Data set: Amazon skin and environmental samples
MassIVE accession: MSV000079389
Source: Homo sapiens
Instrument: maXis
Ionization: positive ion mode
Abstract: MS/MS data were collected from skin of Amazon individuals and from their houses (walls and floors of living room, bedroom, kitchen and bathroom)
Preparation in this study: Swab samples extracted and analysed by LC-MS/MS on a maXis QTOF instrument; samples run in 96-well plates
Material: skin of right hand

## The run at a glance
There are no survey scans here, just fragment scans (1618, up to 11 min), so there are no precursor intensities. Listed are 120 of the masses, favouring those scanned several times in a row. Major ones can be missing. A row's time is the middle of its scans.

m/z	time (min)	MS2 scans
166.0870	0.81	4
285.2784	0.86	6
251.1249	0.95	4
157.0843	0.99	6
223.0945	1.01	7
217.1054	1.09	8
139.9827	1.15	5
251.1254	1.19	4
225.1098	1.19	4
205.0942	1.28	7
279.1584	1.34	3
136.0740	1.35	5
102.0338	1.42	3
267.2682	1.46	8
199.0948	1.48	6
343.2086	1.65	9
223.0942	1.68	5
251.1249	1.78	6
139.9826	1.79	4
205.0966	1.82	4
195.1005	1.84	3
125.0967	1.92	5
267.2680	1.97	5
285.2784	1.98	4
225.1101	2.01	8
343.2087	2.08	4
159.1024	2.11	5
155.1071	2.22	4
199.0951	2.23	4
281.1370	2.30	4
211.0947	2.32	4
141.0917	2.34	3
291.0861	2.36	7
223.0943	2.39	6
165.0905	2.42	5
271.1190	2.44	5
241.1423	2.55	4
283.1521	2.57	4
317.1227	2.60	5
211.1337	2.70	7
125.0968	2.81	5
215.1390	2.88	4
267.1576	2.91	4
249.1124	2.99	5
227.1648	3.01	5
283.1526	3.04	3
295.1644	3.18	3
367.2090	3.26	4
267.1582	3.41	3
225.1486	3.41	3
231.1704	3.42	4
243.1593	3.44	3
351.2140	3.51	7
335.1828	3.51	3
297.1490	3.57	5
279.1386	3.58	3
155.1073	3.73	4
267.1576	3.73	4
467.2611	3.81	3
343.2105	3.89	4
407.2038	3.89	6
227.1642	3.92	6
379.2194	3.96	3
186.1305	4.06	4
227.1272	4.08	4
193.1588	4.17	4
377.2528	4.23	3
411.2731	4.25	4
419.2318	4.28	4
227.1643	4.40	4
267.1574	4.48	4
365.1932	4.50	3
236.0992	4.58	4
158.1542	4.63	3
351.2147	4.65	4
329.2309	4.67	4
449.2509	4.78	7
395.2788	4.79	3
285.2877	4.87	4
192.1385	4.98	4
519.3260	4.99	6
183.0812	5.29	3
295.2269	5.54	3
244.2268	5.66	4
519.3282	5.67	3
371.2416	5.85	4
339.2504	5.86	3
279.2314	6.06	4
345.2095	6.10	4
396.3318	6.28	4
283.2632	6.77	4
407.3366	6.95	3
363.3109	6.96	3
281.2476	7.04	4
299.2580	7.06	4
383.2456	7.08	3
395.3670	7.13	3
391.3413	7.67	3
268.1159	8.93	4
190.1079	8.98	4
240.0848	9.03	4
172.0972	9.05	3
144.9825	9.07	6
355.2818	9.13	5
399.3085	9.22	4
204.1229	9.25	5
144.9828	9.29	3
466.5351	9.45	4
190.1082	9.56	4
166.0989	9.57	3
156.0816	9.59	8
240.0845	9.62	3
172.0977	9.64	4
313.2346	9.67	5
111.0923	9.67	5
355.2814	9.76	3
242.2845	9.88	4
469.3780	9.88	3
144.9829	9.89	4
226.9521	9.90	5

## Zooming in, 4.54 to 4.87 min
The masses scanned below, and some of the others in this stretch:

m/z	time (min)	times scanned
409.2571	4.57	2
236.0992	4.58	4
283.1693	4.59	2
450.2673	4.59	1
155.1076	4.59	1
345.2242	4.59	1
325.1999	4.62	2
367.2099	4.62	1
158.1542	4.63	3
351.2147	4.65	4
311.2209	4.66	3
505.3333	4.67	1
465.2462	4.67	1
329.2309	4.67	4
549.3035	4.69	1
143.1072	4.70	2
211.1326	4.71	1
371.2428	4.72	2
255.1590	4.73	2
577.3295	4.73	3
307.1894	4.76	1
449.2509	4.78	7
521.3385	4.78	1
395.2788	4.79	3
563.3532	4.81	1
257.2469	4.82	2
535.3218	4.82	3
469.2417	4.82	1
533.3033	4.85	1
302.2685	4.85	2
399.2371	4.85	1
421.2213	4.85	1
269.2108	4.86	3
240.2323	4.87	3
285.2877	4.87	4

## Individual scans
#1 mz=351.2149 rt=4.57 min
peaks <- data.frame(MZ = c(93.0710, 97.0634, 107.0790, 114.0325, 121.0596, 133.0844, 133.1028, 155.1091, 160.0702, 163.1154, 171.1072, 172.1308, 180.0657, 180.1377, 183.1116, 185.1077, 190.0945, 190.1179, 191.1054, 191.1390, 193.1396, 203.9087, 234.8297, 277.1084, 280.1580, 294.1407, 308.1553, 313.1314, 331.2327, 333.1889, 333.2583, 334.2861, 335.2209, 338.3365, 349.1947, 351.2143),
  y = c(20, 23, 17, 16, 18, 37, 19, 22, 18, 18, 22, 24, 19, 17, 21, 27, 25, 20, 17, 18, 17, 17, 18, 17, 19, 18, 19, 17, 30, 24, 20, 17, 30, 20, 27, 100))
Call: Ion formula probably C20H31O5+. This scan alone may not settle the call. Much of the strong signal is not assigned to this ion.

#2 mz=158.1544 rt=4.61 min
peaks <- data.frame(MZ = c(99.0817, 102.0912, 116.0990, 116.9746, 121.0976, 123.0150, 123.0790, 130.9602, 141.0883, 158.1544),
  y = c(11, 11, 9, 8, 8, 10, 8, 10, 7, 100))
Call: Likely formula C9H19NO ([M+H]+, ion C9H20NO+).

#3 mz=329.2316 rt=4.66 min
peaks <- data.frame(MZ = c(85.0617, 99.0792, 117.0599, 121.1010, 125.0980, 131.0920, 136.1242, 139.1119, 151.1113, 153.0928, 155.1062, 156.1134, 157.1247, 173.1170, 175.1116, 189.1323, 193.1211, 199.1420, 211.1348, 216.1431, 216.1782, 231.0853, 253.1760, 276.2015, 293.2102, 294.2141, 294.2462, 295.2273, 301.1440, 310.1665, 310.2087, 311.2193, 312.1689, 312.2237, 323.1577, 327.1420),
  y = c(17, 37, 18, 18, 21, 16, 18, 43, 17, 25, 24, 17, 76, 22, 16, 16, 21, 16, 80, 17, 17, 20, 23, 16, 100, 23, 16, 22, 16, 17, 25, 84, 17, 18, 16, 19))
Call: The ion is C18H33O5+. This scan alone may not settle the call.

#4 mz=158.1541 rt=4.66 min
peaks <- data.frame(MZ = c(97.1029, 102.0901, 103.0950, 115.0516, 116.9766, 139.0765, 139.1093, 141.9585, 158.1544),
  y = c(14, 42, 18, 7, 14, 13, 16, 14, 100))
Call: Ion formula probably C9H20NO+. This scan alone may not settle the call.

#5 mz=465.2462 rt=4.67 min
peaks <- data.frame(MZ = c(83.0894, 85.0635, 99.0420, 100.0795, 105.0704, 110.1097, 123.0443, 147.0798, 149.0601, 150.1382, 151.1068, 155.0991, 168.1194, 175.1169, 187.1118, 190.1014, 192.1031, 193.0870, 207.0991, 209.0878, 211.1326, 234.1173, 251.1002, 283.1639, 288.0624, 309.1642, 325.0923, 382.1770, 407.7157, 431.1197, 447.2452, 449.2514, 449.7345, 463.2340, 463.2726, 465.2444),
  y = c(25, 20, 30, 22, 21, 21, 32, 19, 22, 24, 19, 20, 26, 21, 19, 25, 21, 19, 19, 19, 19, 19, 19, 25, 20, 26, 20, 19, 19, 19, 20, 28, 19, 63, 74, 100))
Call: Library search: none. No confident formula. Small ions: 151.1068 C5H15N2O3+, 105.0704 C8H9+.

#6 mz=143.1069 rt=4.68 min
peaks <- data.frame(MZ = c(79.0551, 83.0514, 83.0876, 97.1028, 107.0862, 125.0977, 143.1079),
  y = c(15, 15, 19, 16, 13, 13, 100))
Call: The ion is C8H15O2+. This scan alone may not settle the call.

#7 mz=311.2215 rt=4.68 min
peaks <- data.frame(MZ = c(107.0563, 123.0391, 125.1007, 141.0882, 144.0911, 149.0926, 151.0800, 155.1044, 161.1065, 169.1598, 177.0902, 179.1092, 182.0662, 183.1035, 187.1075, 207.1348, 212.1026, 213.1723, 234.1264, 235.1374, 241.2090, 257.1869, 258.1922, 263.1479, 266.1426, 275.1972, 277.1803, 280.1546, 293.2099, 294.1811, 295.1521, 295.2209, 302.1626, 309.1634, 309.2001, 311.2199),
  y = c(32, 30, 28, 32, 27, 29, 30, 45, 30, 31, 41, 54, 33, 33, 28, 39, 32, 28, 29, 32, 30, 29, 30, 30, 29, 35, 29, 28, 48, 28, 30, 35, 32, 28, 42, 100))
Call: Ion formula probably C18H31O4+. Much of the strong signal is not assigned to this ion.

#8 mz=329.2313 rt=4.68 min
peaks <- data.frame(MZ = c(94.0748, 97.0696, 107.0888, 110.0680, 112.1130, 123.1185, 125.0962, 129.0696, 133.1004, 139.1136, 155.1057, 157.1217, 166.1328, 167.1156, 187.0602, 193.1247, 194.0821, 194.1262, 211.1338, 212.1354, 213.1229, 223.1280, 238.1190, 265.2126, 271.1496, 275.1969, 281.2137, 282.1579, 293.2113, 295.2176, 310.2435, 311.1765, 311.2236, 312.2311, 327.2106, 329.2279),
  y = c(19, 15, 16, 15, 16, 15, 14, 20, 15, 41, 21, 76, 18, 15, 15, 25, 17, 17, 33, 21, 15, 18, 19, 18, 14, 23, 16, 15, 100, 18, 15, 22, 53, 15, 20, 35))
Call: Ion formula probably C18H33O5+. This scan alone may not settle the call.

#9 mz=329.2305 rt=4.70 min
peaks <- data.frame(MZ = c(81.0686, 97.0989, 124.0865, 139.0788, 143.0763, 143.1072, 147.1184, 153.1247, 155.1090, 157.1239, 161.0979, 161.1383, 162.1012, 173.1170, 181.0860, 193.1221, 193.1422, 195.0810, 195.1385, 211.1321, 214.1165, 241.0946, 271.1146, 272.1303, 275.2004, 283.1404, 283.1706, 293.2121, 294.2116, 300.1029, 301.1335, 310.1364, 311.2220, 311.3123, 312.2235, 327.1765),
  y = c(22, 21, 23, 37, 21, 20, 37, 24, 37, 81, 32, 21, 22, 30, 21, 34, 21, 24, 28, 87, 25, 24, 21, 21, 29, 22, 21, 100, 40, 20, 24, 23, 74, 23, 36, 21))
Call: Ion formula probably C18H33O5+. This scan alone may not settle the call. Much of the strong signal is not assigned to this ion.

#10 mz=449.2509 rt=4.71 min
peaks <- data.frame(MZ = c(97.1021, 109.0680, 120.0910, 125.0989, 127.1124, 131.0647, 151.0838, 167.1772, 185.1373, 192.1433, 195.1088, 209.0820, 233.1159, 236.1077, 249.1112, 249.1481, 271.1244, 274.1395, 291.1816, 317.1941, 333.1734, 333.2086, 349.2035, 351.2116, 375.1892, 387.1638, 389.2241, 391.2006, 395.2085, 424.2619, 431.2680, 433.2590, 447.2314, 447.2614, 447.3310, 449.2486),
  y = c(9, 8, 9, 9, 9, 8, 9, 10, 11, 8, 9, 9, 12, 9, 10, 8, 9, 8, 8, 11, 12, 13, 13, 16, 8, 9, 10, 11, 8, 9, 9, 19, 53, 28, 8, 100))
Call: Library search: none. No confident formula. Small ions: 127.1124 C8H15O+, 97.1021 C7H13+.

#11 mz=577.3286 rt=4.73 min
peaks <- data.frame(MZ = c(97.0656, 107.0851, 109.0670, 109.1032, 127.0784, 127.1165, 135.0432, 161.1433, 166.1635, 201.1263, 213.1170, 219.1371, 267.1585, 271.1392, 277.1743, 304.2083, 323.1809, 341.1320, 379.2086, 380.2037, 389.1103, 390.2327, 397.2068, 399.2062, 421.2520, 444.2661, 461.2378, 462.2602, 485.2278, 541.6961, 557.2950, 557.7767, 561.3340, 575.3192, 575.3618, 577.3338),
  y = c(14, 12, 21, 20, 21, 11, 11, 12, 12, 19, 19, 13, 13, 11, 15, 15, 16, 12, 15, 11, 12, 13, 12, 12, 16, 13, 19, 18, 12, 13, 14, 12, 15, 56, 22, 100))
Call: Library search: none. No confident formula. Small ions: 107.0851 C8H11+, 97.0656 C6H9O+.

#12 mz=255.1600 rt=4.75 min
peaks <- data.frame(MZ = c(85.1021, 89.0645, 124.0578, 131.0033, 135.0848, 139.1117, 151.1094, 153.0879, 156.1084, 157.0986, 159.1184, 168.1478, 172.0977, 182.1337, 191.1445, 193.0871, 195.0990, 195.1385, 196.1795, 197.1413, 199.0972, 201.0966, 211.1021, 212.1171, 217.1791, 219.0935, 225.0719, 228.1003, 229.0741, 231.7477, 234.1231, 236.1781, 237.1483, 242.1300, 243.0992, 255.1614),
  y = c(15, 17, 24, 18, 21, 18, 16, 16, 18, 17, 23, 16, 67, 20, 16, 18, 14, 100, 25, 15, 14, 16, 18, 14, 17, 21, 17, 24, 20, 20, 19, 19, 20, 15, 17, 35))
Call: Ion formula probably C14H23O4+. Much of the strong signal is not assigned to this ion.

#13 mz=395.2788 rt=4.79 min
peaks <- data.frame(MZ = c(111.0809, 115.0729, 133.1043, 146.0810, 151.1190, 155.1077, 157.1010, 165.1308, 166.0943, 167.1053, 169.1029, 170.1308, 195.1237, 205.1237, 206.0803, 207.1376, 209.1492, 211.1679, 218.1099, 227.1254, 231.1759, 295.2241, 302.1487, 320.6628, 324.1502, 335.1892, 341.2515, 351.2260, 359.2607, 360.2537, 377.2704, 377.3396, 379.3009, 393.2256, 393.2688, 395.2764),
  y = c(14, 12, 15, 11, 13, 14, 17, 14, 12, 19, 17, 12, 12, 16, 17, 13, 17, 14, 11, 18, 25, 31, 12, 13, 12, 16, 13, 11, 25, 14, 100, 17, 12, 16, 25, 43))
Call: Ion formula probably C23H39O5+. This scan alone may not settle the call.

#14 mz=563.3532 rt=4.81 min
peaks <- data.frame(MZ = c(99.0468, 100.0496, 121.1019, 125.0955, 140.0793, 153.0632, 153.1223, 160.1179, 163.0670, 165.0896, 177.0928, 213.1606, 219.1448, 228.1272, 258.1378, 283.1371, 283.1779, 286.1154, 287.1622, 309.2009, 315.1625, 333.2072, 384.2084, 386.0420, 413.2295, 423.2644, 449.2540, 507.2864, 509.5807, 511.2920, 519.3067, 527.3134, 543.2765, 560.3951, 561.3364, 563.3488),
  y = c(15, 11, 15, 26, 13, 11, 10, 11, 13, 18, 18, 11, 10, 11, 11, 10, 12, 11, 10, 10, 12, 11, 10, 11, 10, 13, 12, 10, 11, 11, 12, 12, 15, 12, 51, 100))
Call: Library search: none. No confident formula. Small ions: 121.1019 C9H13+, 100.0496 C3H6N3O+.

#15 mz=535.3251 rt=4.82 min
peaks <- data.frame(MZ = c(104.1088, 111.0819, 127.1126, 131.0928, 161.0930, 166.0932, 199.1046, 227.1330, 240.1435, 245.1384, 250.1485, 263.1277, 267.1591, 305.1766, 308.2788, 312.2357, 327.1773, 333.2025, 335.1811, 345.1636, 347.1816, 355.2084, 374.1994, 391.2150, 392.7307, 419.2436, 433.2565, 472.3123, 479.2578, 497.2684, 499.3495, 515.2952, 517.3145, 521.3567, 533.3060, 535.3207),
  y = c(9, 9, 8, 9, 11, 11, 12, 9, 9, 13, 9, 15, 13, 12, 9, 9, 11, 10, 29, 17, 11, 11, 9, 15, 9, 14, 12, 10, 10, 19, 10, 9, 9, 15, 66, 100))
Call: Ion formula probably C28H48NaO8+.

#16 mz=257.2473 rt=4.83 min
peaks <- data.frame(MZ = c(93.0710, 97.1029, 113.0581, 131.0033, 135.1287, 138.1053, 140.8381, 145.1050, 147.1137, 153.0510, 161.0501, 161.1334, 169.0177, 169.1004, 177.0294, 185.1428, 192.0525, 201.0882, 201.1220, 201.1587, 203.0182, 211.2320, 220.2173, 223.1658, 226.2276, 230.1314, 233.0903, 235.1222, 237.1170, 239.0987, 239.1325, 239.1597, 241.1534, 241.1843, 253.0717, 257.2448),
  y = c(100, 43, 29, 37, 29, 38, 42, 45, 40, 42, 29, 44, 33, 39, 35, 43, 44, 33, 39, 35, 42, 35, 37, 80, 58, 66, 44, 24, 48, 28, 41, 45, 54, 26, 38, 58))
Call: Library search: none. No confident formula.

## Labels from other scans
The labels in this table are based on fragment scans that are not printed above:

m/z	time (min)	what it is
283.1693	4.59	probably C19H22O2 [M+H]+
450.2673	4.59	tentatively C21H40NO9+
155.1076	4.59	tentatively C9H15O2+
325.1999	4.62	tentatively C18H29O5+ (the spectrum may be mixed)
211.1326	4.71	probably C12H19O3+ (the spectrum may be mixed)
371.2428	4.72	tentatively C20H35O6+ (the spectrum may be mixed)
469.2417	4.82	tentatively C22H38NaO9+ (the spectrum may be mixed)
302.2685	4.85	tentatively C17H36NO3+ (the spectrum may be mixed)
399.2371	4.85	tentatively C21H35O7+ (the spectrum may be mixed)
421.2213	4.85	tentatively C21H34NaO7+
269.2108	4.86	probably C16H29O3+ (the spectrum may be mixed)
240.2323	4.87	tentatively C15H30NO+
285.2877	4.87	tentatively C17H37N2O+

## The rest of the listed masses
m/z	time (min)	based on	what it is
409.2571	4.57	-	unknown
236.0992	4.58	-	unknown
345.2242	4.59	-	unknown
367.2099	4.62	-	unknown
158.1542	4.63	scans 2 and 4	probably C9H19NO [M+H]+
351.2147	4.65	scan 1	tentatively C20H31O5+ (the spectrum may be mixed)
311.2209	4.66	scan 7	tentatively C18H31O4+ (the spectrum may be mixed)
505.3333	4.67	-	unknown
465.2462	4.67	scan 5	unknown
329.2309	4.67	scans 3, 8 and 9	probably C18H33O5+
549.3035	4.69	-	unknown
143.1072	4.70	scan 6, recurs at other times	probably C8H15O2+ (perhaps background, or a peak's tail)
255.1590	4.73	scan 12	tentatively C14H23O4+ (the spectrum may be mixed)
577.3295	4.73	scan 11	unknown
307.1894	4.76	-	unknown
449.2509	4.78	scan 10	unknown
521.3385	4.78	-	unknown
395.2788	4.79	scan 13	tentatively C23H39O5+
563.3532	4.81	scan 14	unknown
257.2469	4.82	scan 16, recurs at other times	unknown (perhaps background, or a peak's tail)
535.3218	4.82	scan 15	tentatively C28H48NaO8+
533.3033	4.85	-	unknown